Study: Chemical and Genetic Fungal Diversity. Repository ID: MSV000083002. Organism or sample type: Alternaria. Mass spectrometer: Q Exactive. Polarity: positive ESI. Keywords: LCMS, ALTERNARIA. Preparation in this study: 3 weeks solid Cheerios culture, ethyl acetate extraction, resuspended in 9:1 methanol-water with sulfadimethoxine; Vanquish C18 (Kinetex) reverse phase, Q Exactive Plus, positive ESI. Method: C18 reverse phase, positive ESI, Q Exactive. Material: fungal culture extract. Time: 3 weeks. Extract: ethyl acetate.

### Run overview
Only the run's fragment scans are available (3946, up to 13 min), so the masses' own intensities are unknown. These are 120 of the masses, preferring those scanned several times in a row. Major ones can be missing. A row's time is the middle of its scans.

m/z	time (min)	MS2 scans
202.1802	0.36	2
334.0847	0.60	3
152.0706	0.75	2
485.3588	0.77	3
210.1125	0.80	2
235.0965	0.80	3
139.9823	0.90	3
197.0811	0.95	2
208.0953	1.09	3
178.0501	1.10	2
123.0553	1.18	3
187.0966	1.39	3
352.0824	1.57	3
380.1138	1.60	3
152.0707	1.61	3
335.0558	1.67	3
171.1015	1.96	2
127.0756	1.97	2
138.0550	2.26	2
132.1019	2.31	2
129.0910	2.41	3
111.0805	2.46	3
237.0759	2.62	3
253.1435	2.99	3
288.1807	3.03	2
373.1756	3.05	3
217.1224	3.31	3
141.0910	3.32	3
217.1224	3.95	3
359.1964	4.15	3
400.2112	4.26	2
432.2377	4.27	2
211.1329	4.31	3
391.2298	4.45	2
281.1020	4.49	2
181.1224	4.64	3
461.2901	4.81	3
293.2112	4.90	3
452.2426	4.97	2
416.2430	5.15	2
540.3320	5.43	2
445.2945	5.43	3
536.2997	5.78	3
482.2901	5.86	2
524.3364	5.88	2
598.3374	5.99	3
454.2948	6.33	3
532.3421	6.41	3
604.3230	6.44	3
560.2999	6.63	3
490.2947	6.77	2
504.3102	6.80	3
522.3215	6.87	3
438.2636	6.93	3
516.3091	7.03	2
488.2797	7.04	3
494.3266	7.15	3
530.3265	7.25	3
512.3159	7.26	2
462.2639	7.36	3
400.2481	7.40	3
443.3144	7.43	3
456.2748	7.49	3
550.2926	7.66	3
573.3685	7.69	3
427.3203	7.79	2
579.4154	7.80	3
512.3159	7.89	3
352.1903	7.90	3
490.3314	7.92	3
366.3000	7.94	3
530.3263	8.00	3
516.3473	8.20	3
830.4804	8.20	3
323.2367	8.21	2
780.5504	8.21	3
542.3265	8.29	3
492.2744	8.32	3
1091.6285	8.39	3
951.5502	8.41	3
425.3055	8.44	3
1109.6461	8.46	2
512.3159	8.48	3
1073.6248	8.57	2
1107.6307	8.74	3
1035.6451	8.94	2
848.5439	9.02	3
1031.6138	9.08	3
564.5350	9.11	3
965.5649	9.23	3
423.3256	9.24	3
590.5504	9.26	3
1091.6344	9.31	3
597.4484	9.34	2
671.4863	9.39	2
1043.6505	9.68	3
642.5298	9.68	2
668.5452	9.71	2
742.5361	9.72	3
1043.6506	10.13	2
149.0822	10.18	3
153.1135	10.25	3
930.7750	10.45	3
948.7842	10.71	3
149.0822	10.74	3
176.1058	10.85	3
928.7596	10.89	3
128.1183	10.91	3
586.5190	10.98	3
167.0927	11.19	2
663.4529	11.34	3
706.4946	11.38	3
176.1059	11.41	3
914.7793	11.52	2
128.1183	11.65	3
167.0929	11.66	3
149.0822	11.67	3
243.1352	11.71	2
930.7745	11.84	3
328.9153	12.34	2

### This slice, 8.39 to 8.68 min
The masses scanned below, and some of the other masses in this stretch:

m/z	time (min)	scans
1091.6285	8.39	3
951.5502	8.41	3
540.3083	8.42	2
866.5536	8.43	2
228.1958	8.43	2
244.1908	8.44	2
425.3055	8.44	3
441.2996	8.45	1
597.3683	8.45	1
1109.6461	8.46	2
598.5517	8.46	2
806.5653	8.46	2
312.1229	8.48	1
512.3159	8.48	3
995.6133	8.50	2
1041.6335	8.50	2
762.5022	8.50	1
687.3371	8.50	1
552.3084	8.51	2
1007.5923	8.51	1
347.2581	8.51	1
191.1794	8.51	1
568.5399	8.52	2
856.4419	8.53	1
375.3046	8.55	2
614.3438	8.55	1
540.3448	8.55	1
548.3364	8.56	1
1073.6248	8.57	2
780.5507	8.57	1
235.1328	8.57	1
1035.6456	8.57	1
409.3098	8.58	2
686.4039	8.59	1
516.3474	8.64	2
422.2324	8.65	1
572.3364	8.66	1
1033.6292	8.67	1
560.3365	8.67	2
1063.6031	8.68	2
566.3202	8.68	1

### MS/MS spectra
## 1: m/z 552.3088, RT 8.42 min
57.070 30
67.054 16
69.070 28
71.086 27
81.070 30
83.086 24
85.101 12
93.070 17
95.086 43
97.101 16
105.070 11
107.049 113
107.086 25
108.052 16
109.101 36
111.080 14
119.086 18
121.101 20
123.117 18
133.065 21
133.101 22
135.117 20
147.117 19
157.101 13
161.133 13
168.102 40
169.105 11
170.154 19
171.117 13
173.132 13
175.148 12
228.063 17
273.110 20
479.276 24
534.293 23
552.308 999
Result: Tentative composition C34H43NNaO4+. Another ion of the same compound would help confirm this.
Peak formulas, by exact mass:
  57.070 = C4H9+
  67.054 = C5H7+
  69.070 = C5H9+
  71.086 = C5H11+
  81.070 = C6H9+
  83.086 = C6H11+
  85.101 = C6H13+
  93.070 = C7H9+
  95.086 = C7H11+
  97.101 = C7H13+
  105.070 = C8H9+
  107.049 = C7H7O+
  107.086 = C8H11+
  109.101 = C8H13+
  111.080 = C7H11O+
  119.086 = C9H11+
  123.117 = C9H15+
  133.065 = C9H9O+
  157.101 = C12H13+
  161.133 = C12H17+
  168.102 = C9H14NO2+
  170.154 = C10H20NO+
  171.117 = C13H15+
  173.132 = C13H17+
  175.148 = C13H19+
  228.063 = C11H11NNaO3+
  273.110 = C14H18NaO4+
  552.308 = C34H43NNaO4+ precursor

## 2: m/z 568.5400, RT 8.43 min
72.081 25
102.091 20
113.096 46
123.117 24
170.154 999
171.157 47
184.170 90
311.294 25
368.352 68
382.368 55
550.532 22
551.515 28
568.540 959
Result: Ion C34H70N3O3+; neutral C34H69N3O3, RDBE 2; structure open.
Peak formulas, by exact mass:
  113.096 = C7H13O+
  170.154 = C10H20NO+
  184.170 = C11H22NO+
  368.352 = C23H46NO2+
  382.368 = C24H48NO2+
  568.540 = C34H70N3O3+ precursor

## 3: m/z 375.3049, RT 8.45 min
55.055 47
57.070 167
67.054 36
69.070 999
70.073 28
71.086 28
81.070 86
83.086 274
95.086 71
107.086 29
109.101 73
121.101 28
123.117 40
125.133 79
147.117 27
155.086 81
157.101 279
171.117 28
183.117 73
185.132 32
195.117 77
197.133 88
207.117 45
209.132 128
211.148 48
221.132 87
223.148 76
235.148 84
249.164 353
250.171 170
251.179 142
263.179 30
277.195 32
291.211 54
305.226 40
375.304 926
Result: Composition C28H39+; not identified further.
Peak formulas, by exact mass:
  55.055 = C4H7+
  57.070 = C4H9+
  69.070 = C5H9+
  81.070 = C6H9+
  83.086 = C6H11+
  95.086 = C7H11+
  109.101 = C8H13+
  123.117 = C9H15+
  125.133 = C9H17+
  155.086 = C12H11+
  157.101 = C12H13+
  183.117 = C14H15+
  195.117 = C15H15+
  197.133 = C15H17+
  207.117 = C16H15+
  209.132 = C16H17+
  211.148 = C16H19+
  221.132 = C17H17+
  223.148 = C17H19+
  235.148 = C18H19+
  249.164 = C19H21+
  250.171 = C19H22+•
  251.179 = C19H23+
  291.211 = C22H27+ (loss of C6H12)
  305.226 = C23H29+ (loss of C5H10)
  375.304 = C28H39+ precursor

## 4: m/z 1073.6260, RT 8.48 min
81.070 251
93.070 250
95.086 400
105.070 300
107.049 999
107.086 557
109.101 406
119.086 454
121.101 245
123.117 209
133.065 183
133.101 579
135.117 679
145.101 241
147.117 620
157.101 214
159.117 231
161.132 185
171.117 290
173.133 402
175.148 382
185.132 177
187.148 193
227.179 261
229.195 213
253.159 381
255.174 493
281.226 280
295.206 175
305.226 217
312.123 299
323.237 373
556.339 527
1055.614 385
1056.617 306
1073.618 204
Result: Neutral losses: H2O to 1055.614. Fragments with one fitting formula: 173.133 C13H17+, 171.117 C13H15+, 161.132 C12H17+, 159.117 C12H15+, 157.101 C12H13+, 145.101 C11H13+, 123.117 C9H15+, 119.086 C9H11+, 109.101 C8H13+, 107.086 C8H11+, 107.049 C7H7O+, 105.070 C8H9+, 95.086 C7H11+, 93.070 C7H9+, 81.070 C6H9+.

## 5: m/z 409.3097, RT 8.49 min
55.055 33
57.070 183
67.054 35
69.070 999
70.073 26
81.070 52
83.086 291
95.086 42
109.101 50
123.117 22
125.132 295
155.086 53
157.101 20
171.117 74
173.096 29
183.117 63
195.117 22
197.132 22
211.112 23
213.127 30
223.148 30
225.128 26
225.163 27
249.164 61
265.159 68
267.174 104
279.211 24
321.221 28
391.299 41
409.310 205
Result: Composition C28H41O2+; not identified further.
Ranked candidates for C28H40O2 [M+H]+:
  Tricholimbrin C, Cc1c2c(cc3c1CCC1(C)C3C(=O)CC1C(C)C=CC(C)C(C)C)CCC(O)C2, p=0.08
  Citreoanthrasteroide A, Cc1c2c(cc3c1C(=O)CC1(C)C3CCC1C(C)C=CC(C)C(C)C)CCC(O)C2, p=0.03
  not listed, p=0.89
Peak formulas, by exact mass:
  57.070 = C4H9+
  69.070 = C5H9+
  81.070 = C6H9+
  83.086 = C6H11+
  95.086 = C7H11+
  109.101 = C8H13+
  125.132 = C9H17+
  155.086 = C12H11+
  171.117 = C13H15+
  183.117 = C14H15+
  249.164 = C19H21+
  265.159 = C19H21O+
  267.174 = C19H23O+
  391.299 = C28H39O+ (loss of H2O)
  409.310 = C28H41O2+ precursor

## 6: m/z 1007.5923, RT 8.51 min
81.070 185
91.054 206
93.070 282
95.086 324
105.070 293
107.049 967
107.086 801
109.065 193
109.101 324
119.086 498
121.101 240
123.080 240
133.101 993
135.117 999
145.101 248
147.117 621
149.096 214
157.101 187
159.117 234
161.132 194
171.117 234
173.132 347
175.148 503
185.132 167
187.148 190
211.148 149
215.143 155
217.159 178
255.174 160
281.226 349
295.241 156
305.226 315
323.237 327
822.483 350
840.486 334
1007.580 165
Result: Fragments with one fitting formula: 173.132 C13H17+, 171.117 C13H15+, 161.132 C12H17+, 159.117 C12H15+, 157.101 C12H13+, 149.096 C10H13O+, 145.101 C11H13+, 123.080 C8H11O+, 119.086 C9H11+, 109.101 C8H13+, 109.065 C7H9O+, 107.086 C8H11+, 107.049 C7H7O+, 105.070 C8H9+, 95.086 C7H11+, 93.070 C7H9+, 91.054 C7H7+, 81.070 C6H9+.

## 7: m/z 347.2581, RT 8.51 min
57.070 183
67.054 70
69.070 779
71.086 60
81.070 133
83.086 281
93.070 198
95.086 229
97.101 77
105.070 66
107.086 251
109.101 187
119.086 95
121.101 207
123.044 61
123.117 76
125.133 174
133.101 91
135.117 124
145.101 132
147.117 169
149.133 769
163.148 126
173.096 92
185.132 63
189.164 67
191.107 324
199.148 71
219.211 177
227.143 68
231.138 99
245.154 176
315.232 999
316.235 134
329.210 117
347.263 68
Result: Likely formula C22H34O3 ([M+H]+, ion C22H35O3+).
Ranked candidates for C22H34O3 [M+H]+:
  Volemolide, COC12CCC3(C)C(CCC3C(C)C=CC(C)C(C)C)C1=CC(=O)O2, p=0.43
  COC(=O)C1=CC(=O)CCC2(C)C1CCC2C(C)C=CC(C)C(C)C, p=0.06
  Demethylincisterol A5, CC(=CC(C)C1CCC2C3=CC(=O)OC3(O)CCC21C)C(C)C(C)C, p=0.04
  not listed, p=0.47
Peak formulas, by exact mass:
  57.070 = C4H9+
  67.054 = C5H7+
  69.070 = C5H9+
  71.086 = C5H11+
  81.070 = C6H9+
  83.086 = C6H11+
  93.070 = C7H9+
  95.086 = C7H11+
  97.101 = C7H13+
  105.070 = C8H9+
  107.086 = C8H11+
  109.101 = C8H13+
  119.086 = C9H11+
  123.044 = C7H7O2+
  123.117 = C9H15+
  125.133 = C9H17+
  145.101 = C11H13+
  149.133 = C11H17+
  163.148 = C12H19+
  173.096 = C12H13O+
  185.132 = C14H17+
  189.164 = C14H21+
  191.107 = C12H15O2+
  199.148 = C15H19+
  219.211 = C16H27+
  231.138 = C15H19O2+
  245.154 = C16H21O2+
  315.232 = C21H31O2+ (loss of CH4O)

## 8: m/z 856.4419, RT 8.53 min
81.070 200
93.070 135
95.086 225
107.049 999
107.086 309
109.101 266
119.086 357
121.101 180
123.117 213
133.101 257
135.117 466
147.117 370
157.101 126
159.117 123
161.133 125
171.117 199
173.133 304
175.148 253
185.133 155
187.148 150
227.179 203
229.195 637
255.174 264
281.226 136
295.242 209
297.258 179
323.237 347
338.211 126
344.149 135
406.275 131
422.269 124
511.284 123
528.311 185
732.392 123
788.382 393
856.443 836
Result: Neutral losses: C5H8 to 788.382. Fragments with one fitting formula: 173.133 C13H17+, 171.117 C13H15+, 161.133 C12H17+, 159.117 C12H15+, 157.101 C12H13+, 123.117 C9H15+, 119.086 C9H11+, 109.101 C8H13+, 107.086 C8H11+, 107.049 C7H7O+, 95.086 C7H11+, 93.070 C7H9+, 81.070 C6H9+.

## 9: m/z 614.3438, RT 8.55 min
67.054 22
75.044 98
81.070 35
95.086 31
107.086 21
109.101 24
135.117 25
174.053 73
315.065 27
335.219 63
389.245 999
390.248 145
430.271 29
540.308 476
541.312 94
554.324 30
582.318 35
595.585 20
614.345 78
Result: Fragments with one fitting formula: 75.044 C3H7O2+. Candidate ion formulas, none certain: C33H48N3O8+ 0.43.

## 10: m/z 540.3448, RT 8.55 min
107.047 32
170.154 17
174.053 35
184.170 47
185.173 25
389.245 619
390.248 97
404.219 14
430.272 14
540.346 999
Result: Candidate ion formulas, none certain: C29H51NO6P+ 0.74. Top candidate: [M+H]+ of C29H50NO6P. If C29H51NO6P+: fragment formulas: 389.245 C20H38O5P+, 184.170 C11H22NO+, 174.053 C3H13NO5P+.

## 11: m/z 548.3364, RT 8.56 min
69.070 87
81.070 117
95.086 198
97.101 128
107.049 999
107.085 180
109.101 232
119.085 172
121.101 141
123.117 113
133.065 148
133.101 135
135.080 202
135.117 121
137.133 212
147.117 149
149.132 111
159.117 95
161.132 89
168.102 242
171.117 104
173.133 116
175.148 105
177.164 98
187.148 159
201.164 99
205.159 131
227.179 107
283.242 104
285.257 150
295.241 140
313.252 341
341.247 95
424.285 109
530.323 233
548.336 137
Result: Tentative composition C34H46NO5+. Another ion of the same compound would help confirm this.
Peak formulas, by exact mass:
  69.070 = C5H9+
  81.070 = C6H9+
  95.086 = C7H11+
  97.101 = C7H13+
  107.049 = C7H7O+
  107.085 = C8H11+
  109.101 = C8H13+
  119.085 = C9H11+
  123.117 = C9H15+
  133.065 = C9H9O+
  135.080 = C9H11O+
  137.133 = C10H17+
  149.132 = C11H17+
  159.117 = C12H15+
  161.132 = C12H17+
  168.102 = C9H14NO2+
  171.117 = C13H15+
  173.133 = C13H17+
  175.148 = C13H19+
  177.164 = C13H21+
  187.148 = C14H19+
  201.164 = C15H21+
  205.159 = C14H21O+
  227.179 = C17H23+
  283.242 = C21H31+
  285.257 = C21H33+
  295.241 = C22H31+
  313.252 = C22H33O+
  341.247 = C23H33O2+
  424.285 = C27H38NO3+
  548.336 = C34H46NO5+ precursor

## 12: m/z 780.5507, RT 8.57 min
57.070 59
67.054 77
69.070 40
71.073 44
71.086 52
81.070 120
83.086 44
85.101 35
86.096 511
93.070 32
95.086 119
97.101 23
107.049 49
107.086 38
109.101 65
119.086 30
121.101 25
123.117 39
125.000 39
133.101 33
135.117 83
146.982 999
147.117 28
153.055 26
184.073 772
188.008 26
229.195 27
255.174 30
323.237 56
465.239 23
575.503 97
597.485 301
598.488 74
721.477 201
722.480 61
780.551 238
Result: Likely formula C42H80NO8P ([M+Na]+, ion C42H80NNaO8P+). Likely class: Glycerophospholipids.
Peak formulas, by exact mass:
  57.070 = C4H9+
  67.054 = C5H7+
  69.070 = C5H9+
  71.086 = C5H11+
  81.070 = C6H9+
  83.086 = C6H11+
  86.096 = C5H12N+
  95.086 = C7H11+
  107.049 = C7H7O+
  109.101 = C8H13+
  146.982 = C2H5NaO4P+
  323.237 = C23H31O+
  575.503 = C37H67O4+
  721.477 = C39H71NaO8P+ (loss of C3H9N)
  780.551 = C42H80NNaO8P+ precursor

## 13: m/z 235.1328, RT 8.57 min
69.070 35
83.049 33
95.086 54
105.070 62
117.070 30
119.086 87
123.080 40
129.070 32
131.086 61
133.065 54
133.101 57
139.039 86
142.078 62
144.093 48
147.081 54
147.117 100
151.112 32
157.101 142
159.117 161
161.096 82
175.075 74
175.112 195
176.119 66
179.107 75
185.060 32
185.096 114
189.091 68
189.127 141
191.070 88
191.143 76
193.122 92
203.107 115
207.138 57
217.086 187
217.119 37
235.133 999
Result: Composition C14H19O3+; not identified further. Likely class: Pyrans.
Peak formulas, by exact mass:
  69.070 = C5H9+
  83.049 = C5H7O+
  95.086 = C7H11+
  105.070 = C8H9+
  117.070 = C9H9+
  119.086 = C9H11+
  123.080 = C8H11O+
  129.070 = C10H9+
  131.086 = C10H11+
  133.065 = C9H9O+
  139.039 = C7H7O3+ (loss of C7H12)
  142.078 = C11H10+•
  144.093 = C11H12+•
  147.081 = C10H11O+ (loss of C4H8O2)
  151.112 = C10H15O+ (loss of C4H4O2)
  157.101 = C12H13+ (loss of C2H6O3)
  159.117 = C12H15+ (loss of C2H4O3)
  161.096 = C11H13O+ (loss of C3H6O2)
  175.075 = C11H11O2+ (loss of C3H8O)
  175.112 = C12H15O+ (loss of C2H4O2)
  176.119 = C12H16O+•
  179.107 = C11H15O2+ (loss of C3H4O)
  185.096 = C13H13O+
  189.091 = C12H13O2+ (loss of C2H6O)
  189.127 = C13H17O+ (loss of CH2O2)
  191.070 = C11H11O3+ (loss of C3H8)
  191.143 = C13H19O+ (loss of CO2)
  193.122 = C12H17O2+ (loss of C2H2O)
  203.107 = C13H15O2+ (loss of CH4O)
  207.138 = C13H19O2+ (loss of CO)
  235.133 = C14H19O3+ precursor

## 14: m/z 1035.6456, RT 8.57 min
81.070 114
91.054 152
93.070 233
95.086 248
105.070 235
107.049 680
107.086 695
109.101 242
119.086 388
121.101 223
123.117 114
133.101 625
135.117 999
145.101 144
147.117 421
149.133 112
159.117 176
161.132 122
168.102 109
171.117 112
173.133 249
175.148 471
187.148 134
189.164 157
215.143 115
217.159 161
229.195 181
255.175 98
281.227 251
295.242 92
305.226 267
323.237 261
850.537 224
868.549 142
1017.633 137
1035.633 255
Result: Fragments with one fitting formula: 173.133 C13H17+, 171.117 C13H15+, 168.102 C9H14NO2+, 161.132 C12H17+, 159.117 C12H15+, 149.133 C11H17+, 145.101 C11H13+, 123.117 C9H15+, 119.086 C9H11+, 109.101 C8H13+, 107.086 C8H11+, 107.049 C7H7O+, 105.070 C8H9+, 95.086 C7H11+, 93.070 C7H9+, 91.054 C7H7+, 81.070 C6H9+.

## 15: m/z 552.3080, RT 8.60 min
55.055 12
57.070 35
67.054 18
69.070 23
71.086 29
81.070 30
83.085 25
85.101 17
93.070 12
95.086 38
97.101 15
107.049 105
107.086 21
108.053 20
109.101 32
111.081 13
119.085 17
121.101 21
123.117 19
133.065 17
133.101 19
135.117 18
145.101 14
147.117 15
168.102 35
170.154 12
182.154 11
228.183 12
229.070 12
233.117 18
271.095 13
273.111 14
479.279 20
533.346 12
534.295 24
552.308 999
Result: Tentative composition C34H43NNaO4+. Another ion of the same compound would help confirm this.
Peak formulas, by exact mass:
  55.055 = C4H7+
  57.070 = C4H9+
  67.054 = C5H7+
  69.070 = C5H9+
  71.086 = C5H11+
  81.070 = C6H9+
  83.085 = C6H11+
  85.101 = C6H13+
  93.070 = C7H9+
  95.086 = C7H11+
  97.101 = C7H13+
  107.049 = C7H7O+
  107.086 = C8H11+
  109.101 = C8H13+
  111.081 = C7H11O+
  119.085 = C9H11+
  123.117 = C9H15+
  133.065 = C9H9O+
  145.101 = C11H13+
  168.102 = C9H14NO2+
  170.154 = C10H20NO+
  182.154 = C11H20NO+
  233.117 = C14H17O3+
  271.095 = C14H16NaO4+
  273.111 = C14H18NaO4+
  479.279 = C31H38NNaO2+•
  552.308 = C34H43NNaO4+ precursor

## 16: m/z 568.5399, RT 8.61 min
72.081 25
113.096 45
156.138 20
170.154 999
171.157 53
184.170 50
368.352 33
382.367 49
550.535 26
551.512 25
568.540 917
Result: Candidate ion formulas, none certain: C34H70N3O3+ 0.60. Top candidate: [M+H]+ of C34H69N3O3. If C34H70N3O3+: fragments: 382.367 C24H48NO2+, 184.170 C11H22NO+, 170.154 C10H20NO+, 113.096 C7H13O+.

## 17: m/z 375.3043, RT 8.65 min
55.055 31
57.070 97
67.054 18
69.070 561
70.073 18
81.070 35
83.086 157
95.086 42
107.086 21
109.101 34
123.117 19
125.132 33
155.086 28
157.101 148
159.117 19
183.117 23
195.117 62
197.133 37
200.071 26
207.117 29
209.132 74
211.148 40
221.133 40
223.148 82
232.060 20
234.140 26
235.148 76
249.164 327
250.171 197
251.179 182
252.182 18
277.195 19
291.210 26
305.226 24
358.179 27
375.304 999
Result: Composition C28H39+; not identified further.
Peak formulas, by exact mass:
  55.055 = C4H7+
  57.070 = C4H9+
  69.070 = C5H9+
  81.070 = C6H9+
  83.086 = C6H11+
  95.086 = C7H11+
  109.101 = C8H13+
  125.132 = C9H17+
  155.086 = C12H11+
  157.101 = C12H13+
  183.117 = C14H15+
  195.117 = C15H15+
  197.133 = C15H17+
  207.117 = C16H15+
  209.132 = C16H17+
  211.148 = C16H19+
  221.133 = C17H17+
  223.148 = C17H19+
  235.148 = C18H19+
  249.164 = C19H21+
  250.171 = C19H22+•
  251.179 = C19H23+
  291.210 = C22H27+ (loss of C6H12)
  305.226 = C23H29+ (loss of C5H10)
  375.304 = C28H39+ precursor

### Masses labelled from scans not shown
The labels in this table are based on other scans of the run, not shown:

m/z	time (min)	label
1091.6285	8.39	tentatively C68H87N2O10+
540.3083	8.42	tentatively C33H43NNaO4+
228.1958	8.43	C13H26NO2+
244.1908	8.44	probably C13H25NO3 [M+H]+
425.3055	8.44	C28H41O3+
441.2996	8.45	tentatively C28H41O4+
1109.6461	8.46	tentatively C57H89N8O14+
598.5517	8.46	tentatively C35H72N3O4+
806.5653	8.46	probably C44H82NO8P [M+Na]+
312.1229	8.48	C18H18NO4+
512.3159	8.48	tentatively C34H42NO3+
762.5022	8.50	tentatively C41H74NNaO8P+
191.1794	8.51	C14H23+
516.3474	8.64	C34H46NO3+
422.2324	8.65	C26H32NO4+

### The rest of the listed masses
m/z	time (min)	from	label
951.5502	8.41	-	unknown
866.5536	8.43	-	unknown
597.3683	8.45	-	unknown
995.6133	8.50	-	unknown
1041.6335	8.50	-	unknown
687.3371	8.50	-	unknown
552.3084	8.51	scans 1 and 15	tentatively C34H43NNaO4+
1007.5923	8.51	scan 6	unknown
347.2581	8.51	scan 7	probably C22H34O3 [M+H]+
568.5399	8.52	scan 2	C34H70N3O3+
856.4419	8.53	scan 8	unknown
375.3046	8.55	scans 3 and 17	C28H39+
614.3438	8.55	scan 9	unknown
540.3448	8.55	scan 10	unknown
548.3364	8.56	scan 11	tentatively C34H46NO5+
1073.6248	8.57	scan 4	unknown
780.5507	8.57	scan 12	probably C42H80NO8P [M+Na]+
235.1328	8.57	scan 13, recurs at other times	C14H19O3+ (perhaps background, or a peak's tail)
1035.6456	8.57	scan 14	unknown
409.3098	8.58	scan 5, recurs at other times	C28H41O2+ (perhaps background, or a peak's tail)
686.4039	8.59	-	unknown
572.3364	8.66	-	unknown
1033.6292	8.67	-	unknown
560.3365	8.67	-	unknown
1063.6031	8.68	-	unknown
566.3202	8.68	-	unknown